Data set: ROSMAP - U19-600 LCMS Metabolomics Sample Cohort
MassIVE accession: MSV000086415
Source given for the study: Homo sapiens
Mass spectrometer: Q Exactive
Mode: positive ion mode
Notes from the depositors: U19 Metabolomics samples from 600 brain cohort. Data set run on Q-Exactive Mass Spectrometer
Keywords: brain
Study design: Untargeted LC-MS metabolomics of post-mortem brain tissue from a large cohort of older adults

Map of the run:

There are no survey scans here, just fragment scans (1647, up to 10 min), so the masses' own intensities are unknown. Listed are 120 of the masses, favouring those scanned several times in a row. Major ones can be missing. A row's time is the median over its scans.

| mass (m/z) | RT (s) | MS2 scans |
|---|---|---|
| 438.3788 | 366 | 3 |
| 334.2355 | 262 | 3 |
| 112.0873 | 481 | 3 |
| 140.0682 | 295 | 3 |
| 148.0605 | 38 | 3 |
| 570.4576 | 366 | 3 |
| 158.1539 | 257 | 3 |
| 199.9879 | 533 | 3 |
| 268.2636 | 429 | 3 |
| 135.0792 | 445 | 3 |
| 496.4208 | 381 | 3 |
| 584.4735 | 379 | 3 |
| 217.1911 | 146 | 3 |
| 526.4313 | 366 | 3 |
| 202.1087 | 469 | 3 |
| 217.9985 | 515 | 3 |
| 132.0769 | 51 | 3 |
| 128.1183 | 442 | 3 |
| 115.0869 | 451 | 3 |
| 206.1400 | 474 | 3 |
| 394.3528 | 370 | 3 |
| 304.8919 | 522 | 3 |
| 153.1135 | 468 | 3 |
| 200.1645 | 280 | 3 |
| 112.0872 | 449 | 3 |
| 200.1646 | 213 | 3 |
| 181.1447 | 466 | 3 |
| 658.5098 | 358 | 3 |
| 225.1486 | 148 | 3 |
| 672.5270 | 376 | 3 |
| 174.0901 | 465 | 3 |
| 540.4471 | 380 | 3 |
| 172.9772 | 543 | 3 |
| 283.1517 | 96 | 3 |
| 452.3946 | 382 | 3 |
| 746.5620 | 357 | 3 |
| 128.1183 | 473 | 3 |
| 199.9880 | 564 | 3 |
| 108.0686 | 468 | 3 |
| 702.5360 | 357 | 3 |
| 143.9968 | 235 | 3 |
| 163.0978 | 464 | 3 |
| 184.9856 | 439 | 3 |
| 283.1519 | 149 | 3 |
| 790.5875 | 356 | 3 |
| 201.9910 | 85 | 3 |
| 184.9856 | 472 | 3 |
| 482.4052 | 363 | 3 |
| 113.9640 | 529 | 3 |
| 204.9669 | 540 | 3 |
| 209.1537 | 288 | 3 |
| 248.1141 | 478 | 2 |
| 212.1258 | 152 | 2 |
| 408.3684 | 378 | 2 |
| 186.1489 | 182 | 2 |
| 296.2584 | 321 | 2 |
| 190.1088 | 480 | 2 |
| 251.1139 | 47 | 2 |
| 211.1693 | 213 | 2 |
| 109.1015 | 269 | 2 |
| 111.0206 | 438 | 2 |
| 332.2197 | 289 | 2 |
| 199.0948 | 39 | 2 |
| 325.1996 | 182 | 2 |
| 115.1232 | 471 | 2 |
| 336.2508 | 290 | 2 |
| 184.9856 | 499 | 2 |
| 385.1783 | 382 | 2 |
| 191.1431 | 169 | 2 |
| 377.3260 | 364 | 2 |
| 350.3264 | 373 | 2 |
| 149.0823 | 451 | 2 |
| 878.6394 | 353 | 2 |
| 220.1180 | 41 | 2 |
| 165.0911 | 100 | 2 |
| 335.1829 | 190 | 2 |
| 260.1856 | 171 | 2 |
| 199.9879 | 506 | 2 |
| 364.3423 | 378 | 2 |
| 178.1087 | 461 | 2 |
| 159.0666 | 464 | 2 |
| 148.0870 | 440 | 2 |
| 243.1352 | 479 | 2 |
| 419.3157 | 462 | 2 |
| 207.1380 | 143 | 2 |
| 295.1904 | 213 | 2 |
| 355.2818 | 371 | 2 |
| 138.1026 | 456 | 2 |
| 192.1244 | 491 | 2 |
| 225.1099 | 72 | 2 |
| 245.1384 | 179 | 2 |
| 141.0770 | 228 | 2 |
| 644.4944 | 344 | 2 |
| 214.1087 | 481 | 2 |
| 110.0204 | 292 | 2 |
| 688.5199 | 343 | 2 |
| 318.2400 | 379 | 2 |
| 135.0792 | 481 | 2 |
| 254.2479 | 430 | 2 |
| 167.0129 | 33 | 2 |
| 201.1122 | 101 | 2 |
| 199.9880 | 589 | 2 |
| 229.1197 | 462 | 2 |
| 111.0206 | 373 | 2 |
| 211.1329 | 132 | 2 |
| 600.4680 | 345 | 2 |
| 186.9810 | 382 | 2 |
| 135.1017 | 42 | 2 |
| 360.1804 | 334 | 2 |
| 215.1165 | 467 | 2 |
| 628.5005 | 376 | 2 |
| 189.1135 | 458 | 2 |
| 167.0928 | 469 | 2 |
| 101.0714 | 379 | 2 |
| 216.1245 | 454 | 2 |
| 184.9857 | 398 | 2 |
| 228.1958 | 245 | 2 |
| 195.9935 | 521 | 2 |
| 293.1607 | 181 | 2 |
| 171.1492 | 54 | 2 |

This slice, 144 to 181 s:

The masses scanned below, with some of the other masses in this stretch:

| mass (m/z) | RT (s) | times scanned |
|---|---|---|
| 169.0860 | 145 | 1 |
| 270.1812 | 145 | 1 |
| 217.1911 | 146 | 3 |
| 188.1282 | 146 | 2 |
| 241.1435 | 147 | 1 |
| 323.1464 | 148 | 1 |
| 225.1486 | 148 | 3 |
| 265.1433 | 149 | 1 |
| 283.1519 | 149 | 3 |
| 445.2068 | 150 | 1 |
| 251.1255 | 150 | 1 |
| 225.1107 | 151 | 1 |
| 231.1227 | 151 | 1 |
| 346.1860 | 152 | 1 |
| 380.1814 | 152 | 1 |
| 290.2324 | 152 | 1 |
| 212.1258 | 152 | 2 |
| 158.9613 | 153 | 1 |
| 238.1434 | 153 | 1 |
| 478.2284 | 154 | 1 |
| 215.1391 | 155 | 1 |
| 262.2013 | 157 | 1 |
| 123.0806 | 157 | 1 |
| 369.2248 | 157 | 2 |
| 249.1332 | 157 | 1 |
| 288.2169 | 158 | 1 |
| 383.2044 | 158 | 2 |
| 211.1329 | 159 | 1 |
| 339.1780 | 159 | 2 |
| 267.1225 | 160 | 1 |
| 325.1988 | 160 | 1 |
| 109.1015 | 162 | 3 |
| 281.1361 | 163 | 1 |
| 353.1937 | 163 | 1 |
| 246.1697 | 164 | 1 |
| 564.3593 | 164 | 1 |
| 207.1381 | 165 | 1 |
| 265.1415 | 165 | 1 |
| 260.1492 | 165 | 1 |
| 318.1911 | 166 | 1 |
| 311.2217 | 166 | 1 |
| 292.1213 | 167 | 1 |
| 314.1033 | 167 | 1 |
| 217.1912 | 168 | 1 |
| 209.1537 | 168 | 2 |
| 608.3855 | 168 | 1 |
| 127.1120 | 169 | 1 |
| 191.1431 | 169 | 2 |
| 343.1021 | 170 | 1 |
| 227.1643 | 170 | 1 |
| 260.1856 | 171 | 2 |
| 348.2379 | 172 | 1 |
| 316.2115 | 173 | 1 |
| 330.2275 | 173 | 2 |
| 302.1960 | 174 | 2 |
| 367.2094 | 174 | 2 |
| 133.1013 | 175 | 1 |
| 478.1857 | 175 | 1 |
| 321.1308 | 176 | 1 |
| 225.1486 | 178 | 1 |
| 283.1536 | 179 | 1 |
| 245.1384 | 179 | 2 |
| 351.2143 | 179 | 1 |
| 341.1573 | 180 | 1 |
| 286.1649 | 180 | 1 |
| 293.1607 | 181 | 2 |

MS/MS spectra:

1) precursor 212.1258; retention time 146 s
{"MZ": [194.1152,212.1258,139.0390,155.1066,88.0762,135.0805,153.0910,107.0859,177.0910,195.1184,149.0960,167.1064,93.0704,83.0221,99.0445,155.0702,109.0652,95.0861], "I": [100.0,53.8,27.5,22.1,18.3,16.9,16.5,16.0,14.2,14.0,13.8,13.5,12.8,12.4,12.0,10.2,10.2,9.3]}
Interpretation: Losses from the precursor: H2O to 194.1152. Low-mass fragments fit 88.0762 C4H10NO+. Ranked ion formulas (unconfirmed): C9H19NNaO3+, score 0.26. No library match.

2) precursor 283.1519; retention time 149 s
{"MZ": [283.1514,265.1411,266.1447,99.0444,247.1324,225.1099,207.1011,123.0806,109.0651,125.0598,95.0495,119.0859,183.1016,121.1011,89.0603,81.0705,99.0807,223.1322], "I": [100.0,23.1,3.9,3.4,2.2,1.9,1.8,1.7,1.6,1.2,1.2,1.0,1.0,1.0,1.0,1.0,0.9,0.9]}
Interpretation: Ion C13H24NaO5+, likely [M+Na]+ of C13H24O5; structure open.
Peak assignments: m/z 81.0705 C6H9+; m/z 89.0603 C4H9O2+; m/z 95.0495 C6H7O+; m/z 99.0444 C5H7O2+; m/z 99.0807 C6H11O+; m/z 109.0651 C7H9O+; m/z 119.0859 C9H11+; m/z 121.1011 C9H13+; m/z 123.0806 C8H11O+; m/z 125.0598 C7H9O2+; m/z 183.1016 C10H15O3+; m/z 225.1099 C10H18NaO4+ (C3H6O lost); m/z 265.1411 C13H22NaO4+ (H2O lost); m/z 283.1514 C13H24NaO5+ (precursor)

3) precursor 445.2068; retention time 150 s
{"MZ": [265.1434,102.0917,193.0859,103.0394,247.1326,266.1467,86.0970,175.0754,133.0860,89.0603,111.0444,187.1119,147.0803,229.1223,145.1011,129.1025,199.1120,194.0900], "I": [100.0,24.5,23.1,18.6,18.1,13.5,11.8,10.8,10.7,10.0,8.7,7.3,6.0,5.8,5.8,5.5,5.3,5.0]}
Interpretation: Losses from the precursor: C6H12O6 to 265.1434. Low-mass fragments fit 133.0860 C6H13O3+, 129.1025 C6H13N2O+, 111.0444 C6H7O2+, 103.0394 C4H7O3+, 102.0917 C5H12NO+, 89.0603 C4H9O2+, 86.0970 C5H12N+. No confident formula. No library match.

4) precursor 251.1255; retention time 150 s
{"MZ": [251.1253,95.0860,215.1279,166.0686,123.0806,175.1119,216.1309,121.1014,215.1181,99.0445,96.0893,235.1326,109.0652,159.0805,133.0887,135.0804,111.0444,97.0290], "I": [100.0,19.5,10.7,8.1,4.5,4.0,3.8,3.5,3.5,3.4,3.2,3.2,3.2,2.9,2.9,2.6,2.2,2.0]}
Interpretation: Ion C12H20NaO4+, likely [M+Na]+ of C12H20O4; structure open. A better scan would help confirm this.
Peak assignments: m/z 95.0860 C7H11+; m/z 97.0290 C5H5O2+; m/z 99.0445 C5H7O2+; m/z 109.0652 C7H9O+; m/z 111.0444 C6H7O2+; m/z 121.1014 C9H13+; m/z 123.0806 C8H11O+; m/z 135.0804 C9H11O+; m/z 159.0805 C11H11O+; m/z 175.1119 C12H15O+; m/z 215.1279 C11H19O4+ (CHNa lost); m/z 251.1253 C12H20NaO4+ (precursor)

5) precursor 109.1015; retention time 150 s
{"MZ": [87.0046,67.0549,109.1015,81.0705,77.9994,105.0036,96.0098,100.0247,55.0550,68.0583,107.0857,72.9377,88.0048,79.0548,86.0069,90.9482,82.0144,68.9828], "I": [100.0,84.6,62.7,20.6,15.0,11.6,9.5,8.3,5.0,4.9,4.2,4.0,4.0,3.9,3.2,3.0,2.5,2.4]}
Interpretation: The ion is C8H13+. A better scan would help confirm this.

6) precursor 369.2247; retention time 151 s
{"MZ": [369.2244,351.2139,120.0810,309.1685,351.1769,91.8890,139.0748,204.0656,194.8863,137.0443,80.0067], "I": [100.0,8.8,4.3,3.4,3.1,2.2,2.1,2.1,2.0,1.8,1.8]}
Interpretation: Losses from the precursor: H2O to 351.2139. Low-mass fragments fit 120.0810 C8H10N+. Commonly read as 120.0810 (phenylalanine immonium), though other structures fit. No confident formula. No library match.

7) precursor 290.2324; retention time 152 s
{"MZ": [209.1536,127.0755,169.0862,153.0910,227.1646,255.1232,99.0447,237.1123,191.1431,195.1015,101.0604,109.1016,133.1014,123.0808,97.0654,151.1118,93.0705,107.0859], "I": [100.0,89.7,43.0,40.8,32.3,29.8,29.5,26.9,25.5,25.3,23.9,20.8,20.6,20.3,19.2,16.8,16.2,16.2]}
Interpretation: Best ion formula, uncertain: C15H32NO4+.
Peak assignments: m/z 93.0705 C7H9+; m/z 97.0654 C6H9O+; m/z 99.0447 C5H7O2+; m/z 101.0604 C5H9O2+; m/z 107.0859 C8H11+; m/z 109.1016 C8H13+; m/z 123.0808 C8H11O+; m/z 127.0755 C7H11O2+; m/z 133.1014 C10H13+; m/z 151.1118 C10H15O+; m/z 153.0910 C9H13O2+; m/z 191.1431 C13H19O+; m/z 209.1536 C13H21O2+; m/z 227.1646 C13H23O3+

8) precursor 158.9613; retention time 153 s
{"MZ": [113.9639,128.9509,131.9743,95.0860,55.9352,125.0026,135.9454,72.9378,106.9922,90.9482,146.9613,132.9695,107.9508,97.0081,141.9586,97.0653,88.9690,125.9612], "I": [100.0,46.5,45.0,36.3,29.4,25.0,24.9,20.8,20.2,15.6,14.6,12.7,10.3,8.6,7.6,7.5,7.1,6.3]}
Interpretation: Likely salt cluster ion.

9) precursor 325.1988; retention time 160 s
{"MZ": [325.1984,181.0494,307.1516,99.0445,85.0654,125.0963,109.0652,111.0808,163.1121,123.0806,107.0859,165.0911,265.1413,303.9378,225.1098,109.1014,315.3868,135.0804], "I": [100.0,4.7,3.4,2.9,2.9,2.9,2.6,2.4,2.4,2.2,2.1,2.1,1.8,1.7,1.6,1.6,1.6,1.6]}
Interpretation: Best ion formula, uncertain: C16H30NaO5+. Another ion of the same compound would help confirm this.
Peak assignments: m/z 85.0654 C5H9O+; m/z 99.0445 C5H7O2+; m/z 107.0859 C8H11+; m/z 109.0652 C7H9O+; m/z 109.1014 C8H13+; m/z 111.0808 C7H11O+; m/z 123.0806 C8H11O+; m/z 125.0963 C8H13O+; m/z 135.0804 C9H11O+; m/z 163.1121 C11H15O+; m/z 165.0911 C10H13O2+; m/z 225.1098 C10H18NaO4+; m/z 265.1413 C13H22NaO4+ (C3H8O lost); m/z 325.1984 C16H30NaO5+ (precursor)

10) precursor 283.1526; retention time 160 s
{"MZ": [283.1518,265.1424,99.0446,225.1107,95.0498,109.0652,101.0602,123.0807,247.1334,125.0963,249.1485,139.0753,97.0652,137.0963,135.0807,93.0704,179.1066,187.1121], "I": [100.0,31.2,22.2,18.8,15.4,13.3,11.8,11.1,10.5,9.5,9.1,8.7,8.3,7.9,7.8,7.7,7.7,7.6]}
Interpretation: Losses from the precursor: H2O to 265.1424. Low-mass fragments fit 137.0963 C9H13O+, 135.0807 C9H11O+, 125.0963 C8H13O+, 123.0807 C8H11O+, 109.0652 C7H9O+, 101.0602 C5H9O2+, 99.0446 C5H7O2+, 97.0652 C6H9O+, 95.0498 C6H7O+, 93.0704 C7H9+. No confident formula. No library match.

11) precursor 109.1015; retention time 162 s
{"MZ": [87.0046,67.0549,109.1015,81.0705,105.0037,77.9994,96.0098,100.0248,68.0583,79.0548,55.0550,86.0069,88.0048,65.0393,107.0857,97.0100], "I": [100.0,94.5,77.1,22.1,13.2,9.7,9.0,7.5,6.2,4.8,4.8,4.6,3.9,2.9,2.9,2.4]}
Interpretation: The ion is C8H13+. May be an in-source fragment.
Peak assignments: m/z 55.0550 C4H7+ (C4H6 lost); m/z 67.0549 C5H7+ (C3H6 lost); m/z 79.0548 C6H7+ (C2H6 lost); m/z 81.0705 C6H9+ (C2H4 lost); m/z 109.1015 C8H13+ (precursor)

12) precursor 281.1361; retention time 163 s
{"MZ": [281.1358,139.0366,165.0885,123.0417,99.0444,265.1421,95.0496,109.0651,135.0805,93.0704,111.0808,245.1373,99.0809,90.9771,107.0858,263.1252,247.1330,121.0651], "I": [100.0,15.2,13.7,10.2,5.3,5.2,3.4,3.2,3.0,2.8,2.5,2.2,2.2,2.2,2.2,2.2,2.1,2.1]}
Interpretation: The ion is C13H22NaO5+. Another ion of the same compound would help confirm this.
Peak assignments: m/z 93.0704 C7H9+; m/z 95.0496 C6H7O+; m/z 99.0444 C5H7O2+; m/z 99.0809 C6H11O+; m/z 107.0858 C8H11+; m/z 109.0651 C7H9O+; m/z 111.0808 C7H11O+; m/z 121.0651 C8H9O+; m/z 123.0417 C5H8NaO2+; m/z 135.0805 C9H11O+; m/z 139.0366 C5H8NaO3+; m/z 165.0885 C8H14NaO2+; m/z 263.1252 C13H20NaO4+ (H2O lost); m/z 281.1358 C13H22NaO5+ (precursor)

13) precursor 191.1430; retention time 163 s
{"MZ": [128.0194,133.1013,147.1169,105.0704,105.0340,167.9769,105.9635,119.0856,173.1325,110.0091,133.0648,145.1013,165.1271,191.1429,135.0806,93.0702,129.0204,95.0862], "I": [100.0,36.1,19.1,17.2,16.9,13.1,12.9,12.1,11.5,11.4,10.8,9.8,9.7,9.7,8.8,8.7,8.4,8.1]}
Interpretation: The ion is C13H19O+. Much of the strong signal is not assigned to this ion.

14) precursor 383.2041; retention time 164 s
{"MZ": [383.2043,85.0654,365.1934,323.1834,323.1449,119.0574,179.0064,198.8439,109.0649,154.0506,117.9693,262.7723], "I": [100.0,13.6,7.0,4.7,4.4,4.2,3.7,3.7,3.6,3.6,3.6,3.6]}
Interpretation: Best ion formula, uncertain: C18H32NaO7+.
Peak assignments: m/z 85.0654 C5H9O+; m/z 109.0649 C7H9O+; m/z 323.1834 C16H28NaO5+ (C2H4O2 lost); m/z 365.1934 C18H30NaO6+ (H2O lost); m/z 383.2043 C18H32NaO7+ (precursor)

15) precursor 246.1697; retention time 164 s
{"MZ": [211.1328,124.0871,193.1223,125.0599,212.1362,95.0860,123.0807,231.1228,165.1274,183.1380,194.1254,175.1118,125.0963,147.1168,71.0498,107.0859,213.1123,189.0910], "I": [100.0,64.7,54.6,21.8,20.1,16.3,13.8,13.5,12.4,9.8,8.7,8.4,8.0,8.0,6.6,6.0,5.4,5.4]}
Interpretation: Ion C12H24NO4+, likely [M+NH4]+ of C12H20O4; structure open.
Peak assignments: m/z 71.0498 C4H7O+; m/z 95.0860 C7H11+; m/z 107.0859 C8H11+; m/z 123.0807 C8H11O+; m/z 125.0599 C7H9O2+; m/z 125.0963 C8H13O+; m/z 147.1168 C11H15+; m/z 165.1274 C11H17O+; m/z 175.1118 C12H15O+; m/z 183.1380 C11H19O2+ (CH5NO2 lost); m/z 193.1223 C12H17O2+ (2 H2O + NH3 lost); m/z 211.1328 C12H19O3+ (H2O + NH3 lost)

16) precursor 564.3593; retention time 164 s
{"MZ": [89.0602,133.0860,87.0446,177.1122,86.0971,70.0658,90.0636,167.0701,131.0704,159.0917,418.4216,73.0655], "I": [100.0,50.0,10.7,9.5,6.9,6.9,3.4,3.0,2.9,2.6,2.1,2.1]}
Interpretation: The ion is C24H54NO13+. Likely class: Organooxygen compounds.
Peak assignments: m/z 87.0446 C4H7O2+; m/z 89.0602 C4H9O2+; m/z 133.0860 C6H13O3+; m/z 177.1122 C8H17O4+

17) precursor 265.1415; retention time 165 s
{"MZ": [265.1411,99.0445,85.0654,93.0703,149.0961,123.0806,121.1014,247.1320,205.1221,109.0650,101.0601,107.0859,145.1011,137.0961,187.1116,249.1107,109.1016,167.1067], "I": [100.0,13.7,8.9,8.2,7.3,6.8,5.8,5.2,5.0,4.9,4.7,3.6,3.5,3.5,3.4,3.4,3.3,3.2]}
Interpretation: Best ion formula, uncertain: C13H22NaO4+. Another ion of the same compound would help confirm this.
Peak assignments: m/z 85.0654 C5H9O+; m/z 93.0703 C7H9+; m/z 99.0445 C5H7O2+; m/z 101.0601 C5H9O2+; m/z 107.0859 C8H11+; m/z 109.0650 C7H9O+; m/z 109.1016 C8H13+; m/z 121.1014 C9H13+; m/z 123.0806 C8H11O+; m/z 137.0961 C9H13O+; m/z 145.1011 C11H13+; m/z 149.0961 C10H13O+; m/z 167.1067 C10H15O2+ (C3H7NaO2 lost); m/z 187.1116 C13H15O+; m/z 205.1221 C13H17O2+; m/z 247.1320 C13H20NaO3+ (H2O lost); m/z 249.1107 C12H18NaO4+ (CH4 lost); m/z 265.1411 C13H22NaO4+ (precursor)

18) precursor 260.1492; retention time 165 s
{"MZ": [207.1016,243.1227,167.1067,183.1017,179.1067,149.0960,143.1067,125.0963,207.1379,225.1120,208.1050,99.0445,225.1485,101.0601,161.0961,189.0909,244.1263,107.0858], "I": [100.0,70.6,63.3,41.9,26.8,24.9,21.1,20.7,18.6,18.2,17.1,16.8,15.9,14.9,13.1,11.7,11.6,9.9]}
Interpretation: The ion is C12H22NO5+.
Peak assignments: m/z 99.0445 C5H7O2+; m/z 101.0601 C5H9O2+; m/z 107.0858 C8H11+; m/z 125.0963 C8H13O+; m/z 143.1067 C8H15O2+; m/z 149.0960 C10H13O+; m/z 161.0961 C11H13O+; m/z 167.1067 C10H15O2+ (C2H7NO3 lost); m/z 179.1067 C11H15O2+; m/z 183.1017 C10H15O3+ (C2H7NO2 lost); m/z 189.0909 C12H13O2+; m/z 207.1016 C12H15O3+ (2 H2O + NH3 lost); m/z 225.1120 C12H17O4+ (H2O + NH3 lost); m/z 243.1227 C12H19O5+ (NH3 lost)

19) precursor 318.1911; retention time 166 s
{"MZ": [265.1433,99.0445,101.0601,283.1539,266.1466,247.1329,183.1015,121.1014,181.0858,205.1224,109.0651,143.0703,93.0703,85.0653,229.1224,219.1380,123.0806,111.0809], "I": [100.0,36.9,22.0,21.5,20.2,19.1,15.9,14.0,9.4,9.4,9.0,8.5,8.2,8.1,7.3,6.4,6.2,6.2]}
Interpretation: Ion C15H28NO6+, likely [M+NH4]+ of C15H24O6; structure open.
Peak assignments: m/z 85.0653 C5H9O+; m/z 93.0703 C7H9+; m/z 99.0445 C5H7O2+; m/z 101.0601 C5H9O2+; m/z 109.0651 C7H9O+; m/z 111.0809 C7H11O+; m/z 121.1014 C9H13+; m/z 123.0806 C8H11O+; m/z 143.0703 C7H11O3+; m/z 183.1015 C10H15O3+; m/z 205.1224 C13H17O2+; m/z 219.1380 C14H19O2+; m/z 229.1224 C15H17O2+; m/z 247.1329 C15H19O3+; m/z 265.1433 C15H21O4+ (2 H2O + NH3 lost); m/z 283.1539 C15H23O5+ (H2O + NH3 lost)

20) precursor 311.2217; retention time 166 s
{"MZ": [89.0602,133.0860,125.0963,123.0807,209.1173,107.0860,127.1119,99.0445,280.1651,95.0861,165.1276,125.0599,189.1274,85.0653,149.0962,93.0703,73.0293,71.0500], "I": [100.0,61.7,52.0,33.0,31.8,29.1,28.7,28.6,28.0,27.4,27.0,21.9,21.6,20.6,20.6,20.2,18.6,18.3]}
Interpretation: The ion is C18H31O4+.
Peak assignments: m/z 71.0500 C4H7O+; m/z 73.0293 C3H5O2+; m/z 85.0653 C5H9O+; m/z 93.0703 C7H9+; m/z 95.0861 C7H11+; m/z 99.0445 C5H7O2+; m/z 107.0860 C8H11+; m/z 123.0807 C8H11O+; m/z 125.0599 C7H9O2+; m/z 125.0963 C8H13O+; m/z 127.1119 C8H15O+; m/z 149.0962 C10H13O+; m/z 165.1276 C11H17O+; m/z 209.1173 C12H17O3+

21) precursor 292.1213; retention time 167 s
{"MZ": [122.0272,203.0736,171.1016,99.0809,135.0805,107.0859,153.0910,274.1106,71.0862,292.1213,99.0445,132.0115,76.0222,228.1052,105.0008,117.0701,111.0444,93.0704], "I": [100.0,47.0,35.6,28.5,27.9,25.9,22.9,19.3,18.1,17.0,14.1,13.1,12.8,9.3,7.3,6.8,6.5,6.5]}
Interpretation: Ion C12H22NO5S+, likely [M+H]+ of C12H21NO5S; structure open. Likely class: Carboxylic acids and derivatives.
Peak assignments: m/z 71.0862 C5H11+; m/z 76.0222 C2H6NS+; m/z 93.0704 C7H9+; m/z 99.0445 C5H7O2+; m/z 99.0809 C6H11O+; m/z 105.0008 C3H5O2S+; m/z 107.0859 C8H11+; m/z 111.0444 C6H7O2+; m/z 117.0701 C9H9+; m/z 122.0272 C3H8NO2S+; m/z 132.0115 C4H6NO2S+; m/z 135.0805 C9H11O+; m/z 153.0910 C9H13O2+; m/z 171.1016 C9H15O3+; m/z 203.0736 C9H15O3S+ (C3H7NO2 lost); m/z 228.1052 C11H18NO2S+ (CH2O2 + H2O lost); m/z 274.1106 C12H20NO4S+ (H2O lost); m/z 292.1213 C12H22NO5S+ (precursor)

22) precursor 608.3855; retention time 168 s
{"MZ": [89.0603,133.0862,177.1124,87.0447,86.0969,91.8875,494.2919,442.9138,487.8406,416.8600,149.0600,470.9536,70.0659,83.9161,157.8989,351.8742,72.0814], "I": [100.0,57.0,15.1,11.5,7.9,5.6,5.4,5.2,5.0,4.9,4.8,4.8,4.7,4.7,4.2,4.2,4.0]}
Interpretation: C26H54O14, seen as [M+NH4]+; assigned to HO-PEG13-OH, OCCOCCOCCOCCOCCOCCOCCOCCOCCOCCOCCOCCOCCO. Likely class: Organooxygen compounds.
Peak assignments: m/z 87.0447 C4H7O2+; m/z 89.0603 C4H9O2+ (*CCOCCO); m/z 133.0862 C6H13O3+ (*CCOCCOCCO); m/z 149.0600 C9H9O2+; m/z 177.1124 C8H17O4+ (*CCOCCOCCOCCO)
Ranked candidates for C26H54O14 [M+NH4]+: 0.94 HO-PEG13-OH, OCCOCCOCCOCCOCCOCCOCCOCCOCCOCCOCCOCCOCCO; 0.06 none of these

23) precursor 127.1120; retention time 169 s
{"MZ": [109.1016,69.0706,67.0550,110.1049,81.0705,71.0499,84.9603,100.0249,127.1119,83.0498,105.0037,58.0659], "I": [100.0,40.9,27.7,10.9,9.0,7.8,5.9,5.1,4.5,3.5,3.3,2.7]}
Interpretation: The ion is C8H15O+.
Peak assignments: m/z 67.0550 C5H7+ (C3H8O lost); m/z 69.0706 C5H9+ (C3H6O lost); m/z 71.0499 C4H7O+ (C4H8 lost); m/z 81.0705 C6H9+ (C2H6O lost); m/z 109.1016 C8H13+ (H2O lost); m/z 127.1119 C8H15O+ (precursor)
Ranked candidates for C8H14O [M+H]+: 0.17 sulcatone, CC(=O)CCC=C(C)C; 0.05 5-Octen-2-one, CCC=CCCC(C)=O; 0.05 5-Methyl-5-hepten-2-one, CC=C(C)CCC(C)=O; 0.73 none of these

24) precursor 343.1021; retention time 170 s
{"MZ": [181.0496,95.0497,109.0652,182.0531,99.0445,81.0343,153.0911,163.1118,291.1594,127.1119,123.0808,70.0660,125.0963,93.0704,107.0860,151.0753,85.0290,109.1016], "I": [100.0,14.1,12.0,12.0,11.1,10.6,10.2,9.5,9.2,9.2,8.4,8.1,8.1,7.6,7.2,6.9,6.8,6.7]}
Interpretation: Ion C15H19O9+, likely [M+H]+ of C15H18O9; structure open.
Peak assignments: m/z 81.0343 C5H5O+; m/z 85.0290 C4H5O2+; m/z 93.0704 C7H9+; m/z 95.0497 C6H7O+; m/z 99.0445 C5H7O2+; m/z 107.0860 C8H11+; m/z 109.0652 C7H9O+; m/z 109.1016 C8H13+; m/z 123.0808 C8H11O+; m/z 125.0963 C8H13O+; m/z 127.1119 C8H15O+; m/z 151.0753 C9H11O2+; m/z 153.0911 C9H13O2+; m/z 163.1118 C11H15O+; m/z 181.0496 C9H9O4+

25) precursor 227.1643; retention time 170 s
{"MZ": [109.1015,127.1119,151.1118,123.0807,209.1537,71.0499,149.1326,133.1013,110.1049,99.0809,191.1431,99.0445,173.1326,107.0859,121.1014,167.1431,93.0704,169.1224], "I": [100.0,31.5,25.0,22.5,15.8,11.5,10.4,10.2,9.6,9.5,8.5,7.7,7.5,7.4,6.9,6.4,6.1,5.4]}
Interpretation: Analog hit: 6-[(2Z)-pent-2-en-1-yl]oxan-2-one | CCC=CCC1CCCC(=O)O1 | [M+H]+ | delta +58.0419 | +C3H6O. Ion C13H23O3+, neutral C13H22O3. The formula is firmer than the structure.
Peak assignments: m/z 71.0499 C4H7O+; m/z 93.0704 C7H9+; m/z 99.0445 C5H7O2+; m/z 107.0859 C8H11+; m/z 109.1015 C8H13+; m/z 123.0807 C8H11O+; m/z 127.1119 C8H15O+; m/z 133.1013 C10H13+; m/z 151.1118 C10H15O+ (C3H8O2 lost); m/z 167.1431 C11H19O+ (C2H4O2 lost); m/z 169.1224 C10H17O2+ (C3H6O lost); m/z 191.1431 C13H19O+ (2 H2O lost); m/z 209.1537 C13H21O2+ (H2O lost)

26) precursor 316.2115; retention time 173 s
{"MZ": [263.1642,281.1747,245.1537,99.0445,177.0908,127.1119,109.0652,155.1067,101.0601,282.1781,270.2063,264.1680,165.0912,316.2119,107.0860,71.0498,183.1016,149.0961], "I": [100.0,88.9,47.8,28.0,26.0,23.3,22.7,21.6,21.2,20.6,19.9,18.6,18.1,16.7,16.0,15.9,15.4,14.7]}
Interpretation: Ion C16H30NO5+, likely [M+NH4]+ of C16H26O5; structure open.
Peak assignments: m/z 71.0498 C4H7O+; m/z 99.0445 C5H7O2+; m/z 101.0601 C5H9O2+; m/z 107.0860 C8H11+; m/z 109.0652 C7H9O+; m/z 127.1119 C8H15O+; m/z 149.0961 C10H13O+; m/z 155.1067 C9H15O2+; m/z 165.0912 C10H13O2+; m/z 183.1016 C10H15O3+; m/z 245.1537 C16H21O2+; m/z 263.1642 C16H23O3+ (2 H2O + NH3 lost); m/z 270.2063 C15H28NO3+ (CH2O2 lost); m/z 281.1747 C16H25O4+ (H2O + NH3 lost); m/z 316.2119 C16H30NO5+ (precursor)

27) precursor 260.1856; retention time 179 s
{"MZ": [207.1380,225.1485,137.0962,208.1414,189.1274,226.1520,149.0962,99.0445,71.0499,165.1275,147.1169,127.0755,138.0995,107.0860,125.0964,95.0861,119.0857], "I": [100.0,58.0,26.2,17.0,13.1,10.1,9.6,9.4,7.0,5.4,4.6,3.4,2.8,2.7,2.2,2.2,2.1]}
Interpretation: Ion C13H26NO4+, likely [M+NH4]+ of C13H22O4; structure open.
Peak assignments: m/z 71.0499 C4H7O+; m/z 99.0445 C5H7O2+; m/z 137.0962 C9H13O+; m/z 147.1169 C11H15+; m/z 149.0962 C10H13O+; m/z 165.1275 C11H17O+; m/z 189.1274 C13H17O+; m/z 207.1380 C13H19O2+ (2 H2O + NH3 lost); m/z 225.1485 C13H21O3+ (H2O + NH3 lost)

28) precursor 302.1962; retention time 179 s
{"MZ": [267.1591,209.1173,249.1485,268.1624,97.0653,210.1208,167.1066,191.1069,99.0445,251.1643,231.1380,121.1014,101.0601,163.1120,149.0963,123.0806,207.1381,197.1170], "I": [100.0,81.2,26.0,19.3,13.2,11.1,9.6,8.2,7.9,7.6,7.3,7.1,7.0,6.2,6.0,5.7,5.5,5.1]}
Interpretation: Ion C15H28NO5+, likely [M+NH4]+ of C15H24O5; structure open.
Peak assignments: m/z 97.0653 C6H9O+; m/z 99.0445 C5H7O2+; m/z 101.0601 C5H9O2+; m/z 121.1014 C9H13+; m/z 123.0806 C8H11O+; m/z 149.0963 C10H13O+; m/z 163.1120 C11H15O+; m/z 167.1066 C10H15O2+; m/z 191.1069 C12H15O2+; m/z 197.1170 C11H17O3+; m/z 207.1381 C13H19O2+; m/z 209.1173 C12H17O3+; m/z 231.1380 C15H19O2+; m/z 249.1485 C15H21O3+ (2 H2O + NH3 lost); m/z 267.1591 C15H23O4+ (H2O + NH3 lost)

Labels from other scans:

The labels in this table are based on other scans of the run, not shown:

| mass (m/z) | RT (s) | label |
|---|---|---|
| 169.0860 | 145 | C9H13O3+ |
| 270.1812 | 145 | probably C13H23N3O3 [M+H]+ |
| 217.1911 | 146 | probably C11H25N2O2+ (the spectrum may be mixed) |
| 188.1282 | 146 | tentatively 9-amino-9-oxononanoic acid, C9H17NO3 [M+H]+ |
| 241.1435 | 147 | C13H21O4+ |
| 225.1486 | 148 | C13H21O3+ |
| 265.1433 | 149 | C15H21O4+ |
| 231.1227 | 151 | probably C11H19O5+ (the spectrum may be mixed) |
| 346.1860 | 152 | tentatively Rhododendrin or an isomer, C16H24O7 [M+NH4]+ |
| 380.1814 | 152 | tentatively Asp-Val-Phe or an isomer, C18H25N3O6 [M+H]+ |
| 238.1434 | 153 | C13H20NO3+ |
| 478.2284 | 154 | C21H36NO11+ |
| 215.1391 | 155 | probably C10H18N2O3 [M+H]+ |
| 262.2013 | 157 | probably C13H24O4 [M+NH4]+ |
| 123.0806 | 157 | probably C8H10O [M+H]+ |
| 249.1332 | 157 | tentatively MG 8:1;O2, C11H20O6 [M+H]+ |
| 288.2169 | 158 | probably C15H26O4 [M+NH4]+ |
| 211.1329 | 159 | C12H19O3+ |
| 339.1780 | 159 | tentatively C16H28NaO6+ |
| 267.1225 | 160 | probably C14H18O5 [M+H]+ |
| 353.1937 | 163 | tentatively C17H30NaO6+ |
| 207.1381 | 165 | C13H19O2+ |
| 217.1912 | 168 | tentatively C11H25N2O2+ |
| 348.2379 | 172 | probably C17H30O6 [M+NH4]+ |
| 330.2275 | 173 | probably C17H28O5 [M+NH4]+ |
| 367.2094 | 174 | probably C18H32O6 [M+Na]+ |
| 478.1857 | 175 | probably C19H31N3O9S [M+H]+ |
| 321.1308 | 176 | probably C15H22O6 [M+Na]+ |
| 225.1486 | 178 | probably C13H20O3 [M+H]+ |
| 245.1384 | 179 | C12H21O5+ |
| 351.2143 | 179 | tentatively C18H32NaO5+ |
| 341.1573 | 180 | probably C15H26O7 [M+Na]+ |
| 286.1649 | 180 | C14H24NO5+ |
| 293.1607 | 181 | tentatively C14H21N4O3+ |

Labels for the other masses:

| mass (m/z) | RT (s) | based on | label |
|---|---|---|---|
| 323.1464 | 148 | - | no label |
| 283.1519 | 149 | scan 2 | probably C13H24O5 [M+Na]+ |
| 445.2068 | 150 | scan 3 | no label |
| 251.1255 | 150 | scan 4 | probably C12H20O4 [M+Na]+ |
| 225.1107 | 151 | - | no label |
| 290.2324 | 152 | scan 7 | tentatively C15H32NO4+ |
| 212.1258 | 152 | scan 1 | no label |
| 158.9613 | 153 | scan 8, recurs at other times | probably a salt cluster ion (perhaps background, or a peak's tail) |
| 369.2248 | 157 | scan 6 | no label |
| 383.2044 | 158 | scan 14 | tentatively C18H32NaO7+ |
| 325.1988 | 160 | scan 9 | tentatively C16H30NaO5+ |
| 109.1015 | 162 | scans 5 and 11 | probably C8H13+ |
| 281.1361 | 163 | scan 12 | probably C13H22NaO5+ |
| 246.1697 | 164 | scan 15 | probably C12H20O4 [M+NH4]+ |
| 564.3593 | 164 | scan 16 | C24H54NO13+ |
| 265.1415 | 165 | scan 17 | tentatively C13H22NaO4+ |
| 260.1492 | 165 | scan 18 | C12H22NO5+ |
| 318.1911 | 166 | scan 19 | probably C15H24O6 [M+NH4]+ |
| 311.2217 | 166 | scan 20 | C18H31O4+ |
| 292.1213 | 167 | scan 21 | probably C12H21NO5S [M+H]+ |
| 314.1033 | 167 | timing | probably [M+Na]+ of the molecule that gives 292.1213 (C12H21NO5S) |
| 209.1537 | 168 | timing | probably [M+H-H2O]+ of the molecule that gives 227.1643 (C13H22O3) |
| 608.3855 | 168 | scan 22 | HO-PEG13-OH, C26H54O14 [M+NH4]+, usually a lab contaminant |
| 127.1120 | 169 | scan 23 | C8H15O+ |
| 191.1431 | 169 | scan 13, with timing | probably [M+H-2H2O]+ of the molecule that gives 227.1643 (C13H22O3) |
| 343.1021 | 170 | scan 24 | probably C15H18O9 [M+H]+ |
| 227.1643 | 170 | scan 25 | probably C13H22O3 [M+H]+ |
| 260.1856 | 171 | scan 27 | probably C13H22O4 [M+NH4]+ |
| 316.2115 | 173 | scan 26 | probably C16H26O5 [M+NH4]+ |
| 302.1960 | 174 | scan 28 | probably C15H24O5 [M+NH4]+ |
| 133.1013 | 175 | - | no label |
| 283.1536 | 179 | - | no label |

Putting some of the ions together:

- At 167 s, 2 masses probably come from one molecule, C12H21NO5S: 292.1213 [M+H]+ and 314.1033 [M+Na]+.
- At 170 s, 3 masses probably come from one molecule, C13H22O3: 227.1643 [M+H]+, 209.1537 [M+H-H2O]+ and 191.1431 [M+H-2H2O]+.